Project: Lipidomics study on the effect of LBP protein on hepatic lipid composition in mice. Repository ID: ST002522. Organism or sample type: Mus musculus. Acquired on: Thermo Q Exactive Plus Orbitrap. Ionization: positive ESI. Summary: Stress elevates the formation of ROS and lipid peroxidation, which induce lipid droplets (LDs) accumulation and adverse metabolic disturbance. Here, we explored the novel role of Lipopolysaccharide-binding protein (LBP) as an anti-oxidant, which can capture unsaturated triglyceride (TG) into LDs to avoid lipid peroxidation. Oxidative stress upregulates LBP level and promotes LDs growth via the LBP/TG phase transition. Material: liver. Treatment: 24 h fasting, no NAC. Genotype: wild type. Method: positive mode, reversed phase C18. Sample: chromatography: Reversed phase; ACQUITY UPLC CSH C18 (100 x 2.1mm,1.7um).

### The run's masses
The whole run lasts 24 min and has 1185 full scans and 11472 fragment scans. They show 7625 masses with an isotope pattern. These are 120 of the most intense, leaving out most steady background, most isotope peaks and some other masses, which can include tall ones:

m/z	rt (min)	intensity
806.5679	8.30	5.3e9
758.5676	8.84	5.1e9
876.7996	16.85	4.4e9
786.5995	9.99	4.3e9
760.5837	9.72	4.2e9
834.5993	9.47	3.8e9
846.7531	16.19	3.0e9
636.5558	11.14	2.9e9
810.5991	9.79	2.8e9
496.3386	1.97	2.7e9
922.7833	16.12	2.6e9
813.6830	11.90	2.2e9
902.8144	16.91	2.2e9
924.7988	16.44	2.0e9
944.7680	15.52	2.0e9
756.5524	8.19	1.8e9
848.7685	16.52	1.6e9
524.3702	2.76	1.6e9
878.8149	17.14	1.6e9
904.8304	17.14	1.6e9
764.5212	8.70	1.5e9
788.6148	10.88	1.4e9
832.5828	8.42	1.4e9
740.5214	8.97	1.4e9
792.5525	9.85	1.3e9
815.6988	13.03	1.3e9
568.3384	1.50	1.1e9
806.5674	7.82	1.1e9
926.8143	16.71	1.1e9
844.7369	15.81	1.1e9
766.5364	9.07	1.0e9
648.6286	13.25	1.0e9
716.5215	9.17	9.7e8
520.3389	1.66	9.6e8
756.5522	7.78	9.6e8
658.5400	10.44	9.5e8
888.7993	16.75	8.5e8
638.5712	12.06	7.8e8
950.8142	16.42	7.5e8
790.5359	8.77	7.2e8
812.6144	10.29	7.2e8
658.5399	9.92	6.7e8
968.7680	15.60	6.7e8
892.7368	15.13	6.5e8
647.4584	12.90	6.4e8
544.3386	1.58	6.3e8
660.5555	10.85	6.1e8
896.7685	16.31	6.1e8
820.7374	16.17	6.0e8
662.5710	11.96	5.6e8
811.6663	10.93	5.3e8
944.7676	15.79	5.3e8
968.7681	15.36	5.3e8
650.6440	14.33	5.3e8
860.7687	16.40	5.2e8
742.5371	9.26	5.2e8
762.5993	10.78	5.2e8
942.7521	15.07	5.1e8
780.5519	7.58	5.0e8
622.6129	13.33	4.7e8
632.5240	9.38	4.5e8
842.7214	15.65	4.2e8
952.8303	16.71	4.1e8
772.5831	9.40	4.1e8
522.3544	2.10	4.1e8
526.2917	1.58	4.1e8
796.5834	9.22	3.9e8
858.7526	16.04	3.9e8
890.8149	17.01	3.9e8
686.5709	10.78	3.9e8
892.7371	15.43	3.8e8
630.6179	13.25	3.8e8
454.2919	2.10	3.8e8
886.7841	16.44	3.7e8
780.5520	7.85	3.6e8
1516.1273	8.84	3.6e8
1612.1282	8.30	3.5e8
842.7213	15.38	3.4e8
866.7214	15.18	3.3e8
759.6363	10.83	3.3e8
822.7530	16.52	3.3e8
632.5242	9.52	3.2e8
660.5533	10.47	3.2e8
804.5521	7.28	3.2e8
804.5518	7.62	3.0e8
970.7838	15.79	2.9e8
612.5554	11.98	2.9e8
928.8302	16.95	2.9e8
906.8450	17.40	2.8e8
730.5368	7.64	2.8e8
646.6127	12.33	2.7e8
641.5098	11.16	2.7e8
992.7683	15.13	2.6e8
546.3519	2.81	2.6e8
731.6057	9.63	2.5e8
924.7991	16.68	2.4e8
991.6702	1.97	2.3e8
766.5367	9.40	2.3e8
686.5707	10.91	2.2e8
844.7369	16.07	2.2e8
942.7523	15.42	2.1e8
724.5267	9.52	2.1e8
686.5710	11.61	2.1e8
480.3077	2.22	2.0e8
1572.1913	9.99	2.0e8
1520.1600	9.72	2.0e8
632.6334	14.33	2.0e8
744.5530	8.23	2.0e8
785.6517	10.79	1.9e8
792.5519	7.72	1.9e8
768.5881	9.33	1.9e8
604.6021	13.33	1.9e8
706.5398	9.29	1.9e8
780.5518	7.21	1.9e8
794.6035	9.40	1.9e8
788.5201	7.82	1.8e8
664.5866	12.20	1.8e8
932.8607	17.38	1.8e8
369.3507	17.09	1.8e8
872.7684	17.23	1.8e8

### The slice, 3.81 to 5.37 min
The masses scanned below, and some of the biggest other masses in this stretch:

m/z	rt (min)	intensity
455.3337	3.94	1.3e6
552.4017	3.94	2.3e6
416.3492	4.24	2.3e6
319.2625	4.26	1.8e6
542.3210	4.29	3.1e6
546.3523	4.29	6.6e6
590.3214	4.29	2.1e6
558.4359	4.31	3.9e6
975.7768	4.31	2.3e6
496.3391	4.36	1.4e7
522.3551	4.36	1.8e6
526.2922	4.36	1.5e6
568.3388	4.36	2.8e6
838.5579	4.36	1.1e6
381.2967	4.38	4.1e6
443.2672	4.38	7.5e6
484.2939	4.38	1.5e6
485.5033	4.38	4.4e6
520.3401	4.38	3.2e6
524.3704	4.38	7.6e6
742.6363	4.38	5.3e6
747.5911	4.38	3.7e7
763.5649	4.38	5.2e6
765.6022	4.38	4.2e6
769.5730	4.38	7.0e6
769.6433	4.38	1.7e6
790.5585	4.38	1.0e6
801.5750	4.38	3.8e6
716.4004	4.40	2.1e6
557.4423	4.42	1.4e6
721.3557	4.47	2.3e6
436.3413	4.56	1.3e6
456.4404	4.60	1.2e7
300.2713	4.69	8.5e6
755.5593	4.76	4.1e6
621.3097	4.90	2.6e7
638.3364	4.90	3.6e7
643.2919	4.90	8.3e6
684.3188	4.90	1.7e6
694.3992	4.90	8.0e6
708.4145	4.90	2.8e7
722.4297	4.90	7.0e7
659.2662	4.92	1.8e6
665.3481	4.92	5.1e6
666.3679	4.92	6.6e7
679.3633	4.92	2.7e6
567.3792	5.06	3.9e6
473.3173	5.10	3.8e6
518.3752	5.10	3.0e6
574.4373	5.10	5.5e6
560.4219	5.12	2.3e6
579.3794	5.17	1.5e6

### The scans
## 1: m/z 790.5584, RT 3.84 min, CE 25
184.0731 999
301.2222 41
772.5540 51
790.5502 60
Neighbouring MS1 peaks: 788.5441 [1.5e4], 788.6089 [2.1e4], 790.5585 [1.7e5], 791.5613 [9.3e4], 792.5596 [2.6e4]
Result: Ion C42H81NO10P+, likely [M+H]+ of C42H80NO10P; structure open. Estimated probability 0.92. Class: Glycerophospholipids.
Peak assignments: 772.5540: C42H79NO9P+; 184.0731: C5H15NO4P+

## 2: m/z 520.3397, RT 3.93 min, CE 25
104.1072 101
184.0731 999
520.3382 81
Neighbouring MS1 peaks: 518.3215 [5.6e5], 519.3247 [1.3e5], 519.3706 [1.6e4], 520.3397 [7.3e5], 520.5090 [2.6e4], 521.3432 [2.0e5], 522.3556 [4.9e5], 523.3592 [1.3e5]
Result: LPC 18:2, C26H50NO7P, [M+H]+; lysophosphatidylcholine by its class-specific fragments.
Peak assignments: 520.3382: C26H51NO7P+ precursor; 184.0731: C5H15NO4P+; 104.1072: C5H14NO+

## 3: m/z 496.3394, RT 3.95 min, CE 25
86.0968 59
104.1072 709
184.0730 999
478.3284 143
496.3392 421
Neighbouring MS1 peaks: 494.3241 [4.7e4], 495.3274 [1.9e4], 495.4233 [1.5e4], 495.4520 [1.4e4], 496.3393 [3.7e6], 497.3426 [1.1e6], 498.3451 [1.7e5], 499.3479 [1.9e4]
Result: lysophosphatidylcholine; LPC 16:0; C24H50NO7P; [M+H]+.
Peak assignments: 496.3392: C24H51NO7P+ precursor; 478.3284: C24H49NO6P+; 184.0730: C5H15NO4P+; 104.1072: C5H14NO+; 86.0968: C5H12N+

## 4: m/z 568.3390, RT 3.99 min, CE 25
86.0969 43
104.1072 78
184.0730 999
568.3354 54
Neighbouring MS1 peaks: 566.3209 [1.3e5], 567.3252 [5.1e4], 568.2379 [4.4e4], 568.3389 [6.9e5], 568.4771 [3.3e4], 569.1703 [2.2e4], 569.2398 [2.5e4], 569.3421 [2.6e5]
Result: lysophosphatidylcholine; LPC 22:6; C30H50NO7P; [M+H]+. The chain is known only by its carbons and double bonds.
Peak assignments: 568.3354: C30H51NO7P+ precursor; 184.0730: C5H15NO4P+; 104.1072: C5H14NO+; 86.0969: C5H12N+

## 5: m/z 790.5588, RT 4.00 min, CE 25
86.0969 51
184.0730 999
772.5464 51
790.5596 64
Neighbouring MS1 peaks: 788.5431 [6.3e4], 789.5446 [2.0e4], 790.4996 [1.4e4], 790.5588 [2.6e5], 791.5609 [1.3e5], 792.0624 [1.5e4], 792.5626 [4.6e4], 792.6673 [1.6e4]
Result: Ion C42H81NO10P+, likely [M+H]+ of C42H80NO10P; structure open. Estimated probability 0.93. Class: Glycerophospholipids.
Peak assignments: 790.5596: C42H81NO10P+ precursor; 184.0730: C5H15NO4P+; 86.0969: C5H12N+

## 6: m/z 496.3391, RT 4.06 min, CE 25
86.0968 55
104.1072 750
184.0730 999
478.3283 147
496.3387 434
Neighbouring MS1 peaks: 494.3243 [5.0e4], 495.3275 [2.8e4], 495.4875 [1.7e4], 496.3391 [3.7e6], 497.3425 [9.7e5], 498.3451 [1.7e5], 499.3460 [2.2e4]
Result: Level 3: LPC 16:0 | C24H50NO7P | [M+H]+.
Peak assignments: 496.3387: C24H51NO7P+ precursor; 478.3283: C24H49NO6P+; 184.0730: C5H15NO4P+; 104.1072: C5H14NO+; 86.0968: C5H12N+

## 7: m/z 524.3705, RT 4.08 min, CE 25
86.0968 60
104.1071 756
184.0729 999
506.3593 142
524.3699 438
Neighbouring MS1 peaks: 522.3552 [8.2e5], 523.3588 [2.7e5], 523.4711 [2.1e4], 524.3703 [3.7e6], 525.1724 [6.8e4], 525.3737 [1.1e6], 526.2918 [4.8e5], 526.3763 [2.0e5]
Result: Fragments are those of a lysophosphatidylcholine. Mass fits LPC 18:0, C26H54NO7P, as [M+H]+. Branching and the place of the chain on the backbone are not determined.
Peak assignments: 524.3699: C26H55NO7P+ precursor; 506.3593: C26H53NO6P+; 184.0729: C5H15NO4P+; 104.1071: C5H14NO+; 86.0968: C5H12N+

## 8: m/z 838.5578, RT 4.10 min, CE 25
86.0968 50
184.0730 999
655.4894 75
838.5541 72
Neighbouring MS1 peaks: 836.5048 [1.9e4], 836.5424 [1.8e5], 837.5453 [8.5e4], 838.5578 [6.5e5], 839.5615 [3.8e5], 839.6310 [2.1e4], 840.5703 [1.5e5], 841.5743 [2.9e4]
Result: Composition C46H81NO10P+; not identified further. Estimated probability 0.97. Class: Glycerophospholipids.
Peak assignments: 838.5541: C46H81NO10P+ precursor; 184.0730: C5H15NO4P+; 86.0968: C5H12N+

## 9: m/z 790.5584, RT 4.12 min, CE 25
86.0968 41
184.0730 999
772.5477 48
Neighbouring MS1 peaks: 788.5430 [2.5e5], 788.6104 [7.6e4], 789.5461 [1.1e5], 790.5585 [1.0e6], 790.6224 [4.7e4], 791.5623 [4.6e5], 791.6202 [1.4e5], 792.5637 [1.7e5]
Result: Ion C42H81NO10P+, likely [M+H]+ of C42H80NO10P; structure open. Estimated probability 0.94. Class: Glycerophospholipids.
Peak assignments: 772.5477: C42H79NO9P+; 184.0730: C5H15NO4P+; 86.0968: C5H12N+

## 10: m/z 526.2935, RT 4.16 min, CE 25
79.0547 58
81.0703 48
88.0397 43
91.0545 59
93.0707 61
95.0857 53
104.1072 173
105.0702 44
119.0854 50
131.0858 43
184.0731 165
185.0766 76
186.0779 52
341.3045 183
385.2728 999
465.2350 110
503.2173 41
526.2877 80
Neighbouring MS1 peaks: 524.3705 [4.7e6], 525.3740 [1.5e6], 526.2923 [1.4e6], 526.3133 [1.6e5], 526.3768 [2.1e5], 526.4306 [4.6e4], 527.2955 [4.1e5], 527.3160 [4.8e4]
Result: Ion formula probably C27H45NO7P+.

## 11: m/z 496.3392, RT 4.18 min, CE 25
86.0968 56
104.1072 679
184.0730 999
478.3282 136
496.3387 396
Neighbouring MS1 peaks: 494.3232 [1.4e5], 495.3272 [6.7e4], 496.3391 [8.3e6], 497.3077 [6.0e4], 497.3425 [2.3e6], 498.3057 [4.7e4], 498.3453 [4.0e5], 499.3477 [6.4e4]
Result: LPC 16:0, C24H50NO7P, [M+H]+; lysophosphatidylcholine by its class-specific fragments.
Peak assignments: 496.3387: C24H51NO7P+ precursor; 478.3282: C24H49NO6P+; 184.0730: C5H15NO4P+; 104.1072: C5H14NO+; 86.0968: C5H12N+

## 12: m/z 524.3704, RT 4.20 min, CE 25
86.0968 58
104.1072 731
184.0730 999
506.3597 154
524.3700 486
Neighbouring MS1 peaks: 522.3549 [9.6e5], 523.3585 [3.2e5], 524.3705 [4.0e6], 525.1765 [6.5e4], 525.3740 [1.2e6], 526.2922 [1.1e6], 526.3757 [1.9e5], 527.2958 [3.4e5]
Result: Lipid: LPC 18:0 (C26H54NO7P, [M+H]+).
Peak assignments: 524.3700: C26H55NO7P+ precursor; 506.3597: C26H53NO6P+; 184.0730: C5H15NO4P+; 104.1072: C5H14NO+; 86.0968: C5H12N+

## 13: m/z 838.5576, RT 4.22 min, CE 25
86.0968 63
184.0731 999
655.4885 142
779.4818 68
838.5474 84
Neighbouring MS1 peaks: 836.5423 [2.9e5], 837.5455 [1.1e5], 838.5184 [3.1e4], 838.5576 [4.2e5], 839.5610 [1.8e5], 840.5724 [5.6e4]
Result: Composition C46H81NO10P+; not identified further. Estimated probability 0.97. Class: Glycerophospholipids.
Peak assignments: 655.4885: C41H68O4P+; 184.0731: C5H15NO4P+; 86.0968: C5H12N+

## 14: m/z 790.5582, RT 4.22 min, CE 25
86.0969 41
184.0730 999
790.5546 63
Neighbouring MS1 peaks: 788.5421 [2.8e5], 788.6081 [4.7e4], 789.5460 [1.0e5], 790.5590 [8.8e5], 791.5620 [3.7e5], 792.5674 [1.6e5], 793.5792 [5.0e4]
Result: Ion C42H81NO10P+, likely [M+H]+ of C42H80NO10P; structure open. Estimated probability 0.94. Class: Glycerophospholipids.
Peak assignments: 790.5546: C42H81NO10P+ precursor; 184.0730: C5H15NO4P+; 86.0969: C5H12N+

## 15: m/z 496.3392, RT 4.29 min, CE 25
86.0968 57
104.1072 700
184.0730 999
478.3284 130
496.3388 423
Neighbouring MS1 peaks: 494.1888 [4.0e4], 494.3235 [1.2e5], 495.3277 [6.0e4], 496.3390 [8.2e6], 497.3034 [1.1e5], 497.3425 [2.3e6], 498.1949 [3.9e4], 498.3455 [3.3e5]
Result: lysophosphatidylcholine; LPC 16:0; C24H50NO7P; [M+H]+.
Peak assignments: 496.3388: C24H51NO7P+ precursor; 478.3284: C24H49NO6P+; 184.0730: C5H15NO4P+; 104.1072: C5H14NO+; 86.0968: C5H12N+

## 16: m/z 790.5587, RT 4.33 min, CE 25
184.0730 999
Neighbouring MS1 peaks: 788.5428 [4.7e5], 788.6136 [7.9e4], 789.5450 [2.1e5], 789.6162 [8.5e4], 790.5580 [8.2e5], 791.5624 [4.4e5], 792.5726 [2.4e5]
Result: Ion C42H81NO10P+, likely [M+H]+ of C42H80NO10P; structure open. Estimated probability 0.94. Class: Glycerophospholipids.
Peak assignments: 184.0730: C5H15NO4P+

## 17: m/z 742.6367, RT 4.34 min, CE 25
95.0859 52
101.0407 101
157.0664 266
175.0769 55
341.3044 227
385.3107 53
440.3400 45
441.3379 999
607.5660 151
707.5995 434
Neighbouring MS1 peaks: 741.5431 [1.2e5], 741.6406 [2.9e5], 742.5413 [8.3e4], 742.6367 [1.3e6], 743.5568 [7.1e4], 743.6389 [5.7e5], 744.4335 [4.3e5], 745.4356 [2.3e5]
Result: [M+NH4]+ of DG 18:0_26:6, C47H80O5 (rule-based lipid annotation).
Peak assignments: 707.5995: C47H79O4+; 607.5660: C39H75O4+; 441.3379: C29H45O3+; 440.3400: C25H46NO5+; 385.3107: C26H41O2+; 341.3044: C21H41O3+; 95.0859: C7H11+

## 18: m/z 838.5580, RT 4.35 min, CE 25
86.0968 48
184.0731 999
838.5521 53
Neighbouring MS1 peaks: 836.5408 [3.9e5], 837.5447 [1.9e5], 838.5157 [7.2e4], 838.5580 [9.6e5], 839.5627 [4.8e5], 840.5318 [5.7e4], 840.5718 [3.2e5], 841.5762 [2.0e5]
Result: Composition C46H81NO10P+; not identified further. Estimated probability 0.97. Class: Glycerophospholipids.
Peak assignments: 838.5521: C46H81NO10P+ precursor; 184.0731: C5H15NO4P+; 86.0968: C5H12N+

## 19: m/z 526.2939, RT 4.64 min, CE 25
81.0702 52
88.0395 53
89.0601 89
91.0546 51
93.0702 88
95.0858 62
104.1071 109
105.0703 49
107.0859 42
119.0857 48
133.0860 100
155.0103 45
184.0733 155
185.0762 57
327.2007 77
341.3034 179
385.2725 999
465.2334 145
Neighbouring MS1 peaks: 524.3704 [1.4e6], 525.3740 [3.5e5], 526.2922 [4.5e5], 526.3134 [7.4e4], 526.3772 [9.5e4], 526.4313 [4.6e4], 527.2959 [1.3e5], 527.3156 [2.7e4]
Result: Ion formula probably C27H45NO7P+.

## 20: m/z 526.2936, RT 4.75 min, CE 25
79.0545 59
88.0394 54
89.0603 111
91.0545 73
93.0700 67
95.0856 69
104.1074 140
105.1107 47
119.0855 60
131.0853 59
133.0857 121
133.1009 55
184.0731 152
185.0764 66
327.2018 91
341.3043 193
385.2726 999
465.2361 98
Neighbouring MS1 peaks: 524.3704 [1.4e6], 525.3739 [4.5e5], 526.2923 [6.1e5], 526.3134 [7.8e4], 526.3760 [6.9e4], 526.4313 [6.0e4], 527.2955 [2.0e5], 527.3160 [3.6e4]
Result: Ion formula probably C27H45NO7P+.

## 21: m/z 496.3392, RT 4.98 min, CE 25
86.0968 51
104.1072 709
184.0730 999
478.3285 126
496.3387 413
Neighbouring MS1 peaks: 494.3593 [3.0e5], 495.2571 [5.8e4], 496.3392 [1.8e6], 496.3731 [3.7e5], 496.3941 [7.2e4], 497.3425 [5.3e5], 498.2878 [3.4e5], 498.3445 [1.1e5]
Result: Lipid: LPC 16:0 (C24H50NO7P, [M+H]+).
Peak assignments: 496.3387: C24H51NO7P+ precursor; 478.3285: C24H49NO6P+; 184.0730: C5H15NO4P+; 104.1072: C5H14NO+; 86.0968: C5H12N+

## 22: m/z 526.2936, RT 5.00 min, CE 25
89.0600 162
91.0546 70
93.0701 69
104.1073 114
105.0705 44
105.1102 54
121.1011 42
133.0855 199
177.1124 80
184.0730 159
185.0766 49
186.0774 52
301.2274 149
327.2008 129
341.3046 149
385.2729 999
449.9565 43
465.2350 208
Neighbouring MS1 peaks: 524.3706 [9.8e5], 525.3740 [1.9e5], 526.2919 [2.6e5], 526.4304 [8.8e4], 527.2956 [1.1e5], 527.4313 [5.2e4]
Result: Ion formula probably C27H45NO7P+.

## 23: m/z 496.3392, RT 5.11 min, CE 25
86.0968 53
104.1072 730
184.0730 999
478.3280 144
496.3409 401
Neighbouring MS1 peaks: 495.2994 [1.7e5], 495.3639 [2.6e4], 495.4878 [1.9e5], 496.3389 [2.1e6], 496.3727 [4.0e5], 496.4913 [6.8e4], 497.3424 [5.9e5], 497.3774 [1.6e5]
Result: Lipid: LPC 16:0 (C24H50NO7P, [M+H]+).
Peak assignments: 496.3409: C24H51NO7P+ precursor; 478.3280: C24H49NO6P+; 184.0730: C5H15NO4P+; 104.1072: C5H14NO+; 86.0968: C5H12N+

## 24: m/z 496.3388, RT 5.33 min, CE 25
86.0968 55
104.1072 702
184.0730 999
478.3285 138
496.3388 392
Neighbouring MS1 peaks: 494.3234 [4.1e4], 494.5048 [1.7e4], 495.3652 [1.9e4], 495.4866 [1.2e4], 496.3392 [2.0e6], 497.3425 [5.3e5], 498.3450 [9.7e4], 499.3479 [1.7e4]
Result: lysophosphatidylcholine; LPC 16:0; C24H50NO7P; [M+H]+.
Peak assignments: 496.3388: C24H51NO7P+ precursor; 478.3285: C24H49NO6P+; 184.0730: C5H15NO4P+; 104.1072: C5H14NO+; 86.0968: C5H12N+

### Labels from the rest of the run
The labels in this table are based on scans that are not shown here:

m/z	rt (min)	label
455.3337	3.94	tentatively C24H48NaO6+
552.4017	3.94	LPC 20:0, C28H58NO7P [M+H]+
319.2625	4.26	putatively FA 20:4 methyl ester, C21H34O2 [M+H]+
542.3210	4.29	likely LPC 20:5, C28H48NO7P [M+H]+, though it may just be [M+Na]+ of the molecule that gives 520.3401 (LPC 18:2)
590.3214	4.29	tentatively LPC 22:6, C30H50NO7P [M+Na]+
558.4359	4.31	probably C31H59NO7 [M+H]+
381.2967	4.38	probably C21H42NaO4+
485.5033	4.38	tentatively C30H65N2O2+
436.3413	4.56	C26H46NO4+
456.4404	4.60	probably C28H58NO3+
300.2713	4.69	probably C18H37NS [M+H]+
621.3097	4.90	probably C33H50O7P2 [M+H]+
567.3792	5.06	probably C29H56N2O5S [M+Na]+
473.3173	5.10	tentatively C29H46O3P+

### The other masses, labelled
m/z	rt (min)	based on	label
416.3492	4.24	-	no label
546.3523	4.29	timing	probably [M+Na]+ of the molecule that gives 524.3704 (LPC 18:0)
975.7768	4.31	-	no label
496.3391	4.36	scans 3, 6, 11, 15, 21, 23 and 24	LPC 16:0, C24H50NO7P [M+H]+
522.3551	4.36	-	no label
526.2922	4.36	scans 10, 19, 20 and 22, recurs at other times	tentatively C27H45NO7P+ (perhaps background, or a peak's tail)
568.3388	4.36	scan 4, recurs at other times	LPC 22:6, C30H50NO7P [M+H]+ (perhaps background, or a peak's tail)
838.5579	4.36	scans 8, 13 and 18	C46H81NO10P+
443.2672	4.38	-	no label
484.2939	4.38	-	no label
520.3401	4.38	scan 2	LPC 18:2, C26H50NO7P [M+H]+
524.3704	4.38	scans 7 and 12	LPC 18:0, C26H54NO7P [M+H]+
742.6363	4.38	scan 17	DG 18:0_26:6, C47H80O5 [M+NH4]+
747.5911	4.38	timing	probably [M+Na]+ of the molecule that gives 742.6363 (DG 18:0_26:6)
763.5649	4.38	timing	probably [M+K]+ of the molecule that gives 742.6363 (DG 18:0_26:6)
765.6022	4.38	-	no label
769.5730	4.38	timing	probably [M+2Na-H]+ of the molecule that gives 742.6363 (DG 18:0_26:6)
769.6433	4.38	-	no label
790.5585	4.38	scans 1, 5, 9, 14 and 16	probably C42H80NO10P [M+H]+
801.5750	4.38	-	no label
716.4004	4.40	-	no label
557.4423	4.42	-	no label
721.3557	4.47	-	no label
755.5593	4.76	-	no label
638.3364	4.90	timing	probably [M+NH4]+ of the molecule that gives 621.3097 (C33H50O7P2)
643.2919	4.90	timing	probably [M+Na]+ of the molecule that gives 621.3097 (C33H50O7P2)
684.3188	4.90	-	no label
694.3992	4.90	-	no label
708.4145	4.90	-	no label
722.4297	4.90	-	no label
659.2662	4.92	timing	probably [M+K]+ of the molecule that gives 621.3097 (C33H50O7P2)
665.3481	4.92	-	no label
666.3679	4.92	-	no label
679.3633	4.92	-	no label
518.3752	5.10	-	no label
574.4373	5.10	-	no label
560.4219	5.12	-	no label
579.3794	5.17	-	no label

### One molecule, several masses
- At 4.38 min, 2 masses probably come from one molecule, LPC 18:0 (C26H54NO7P): 524.3704 [M+H]+ and 546.3523 [M+Na]+.
- At 4.38 min, 4 masses probably come from one molecule, DG 18:0_26:6 (C47H80O5): 742.6363 [M+NH4]+, 747.5911 [M+Na]+, 763.5649 [M+K]+ and 769.5730 [M+2Na-H]+.
- At 4.90 min, 4 masses probably come from one molecule, C33H50O7P2: 621.3097 [M+H]+, 643.2919 [M+Na]+, 638.3364 [M+NH4]+ and 659.2662 [M+K]+.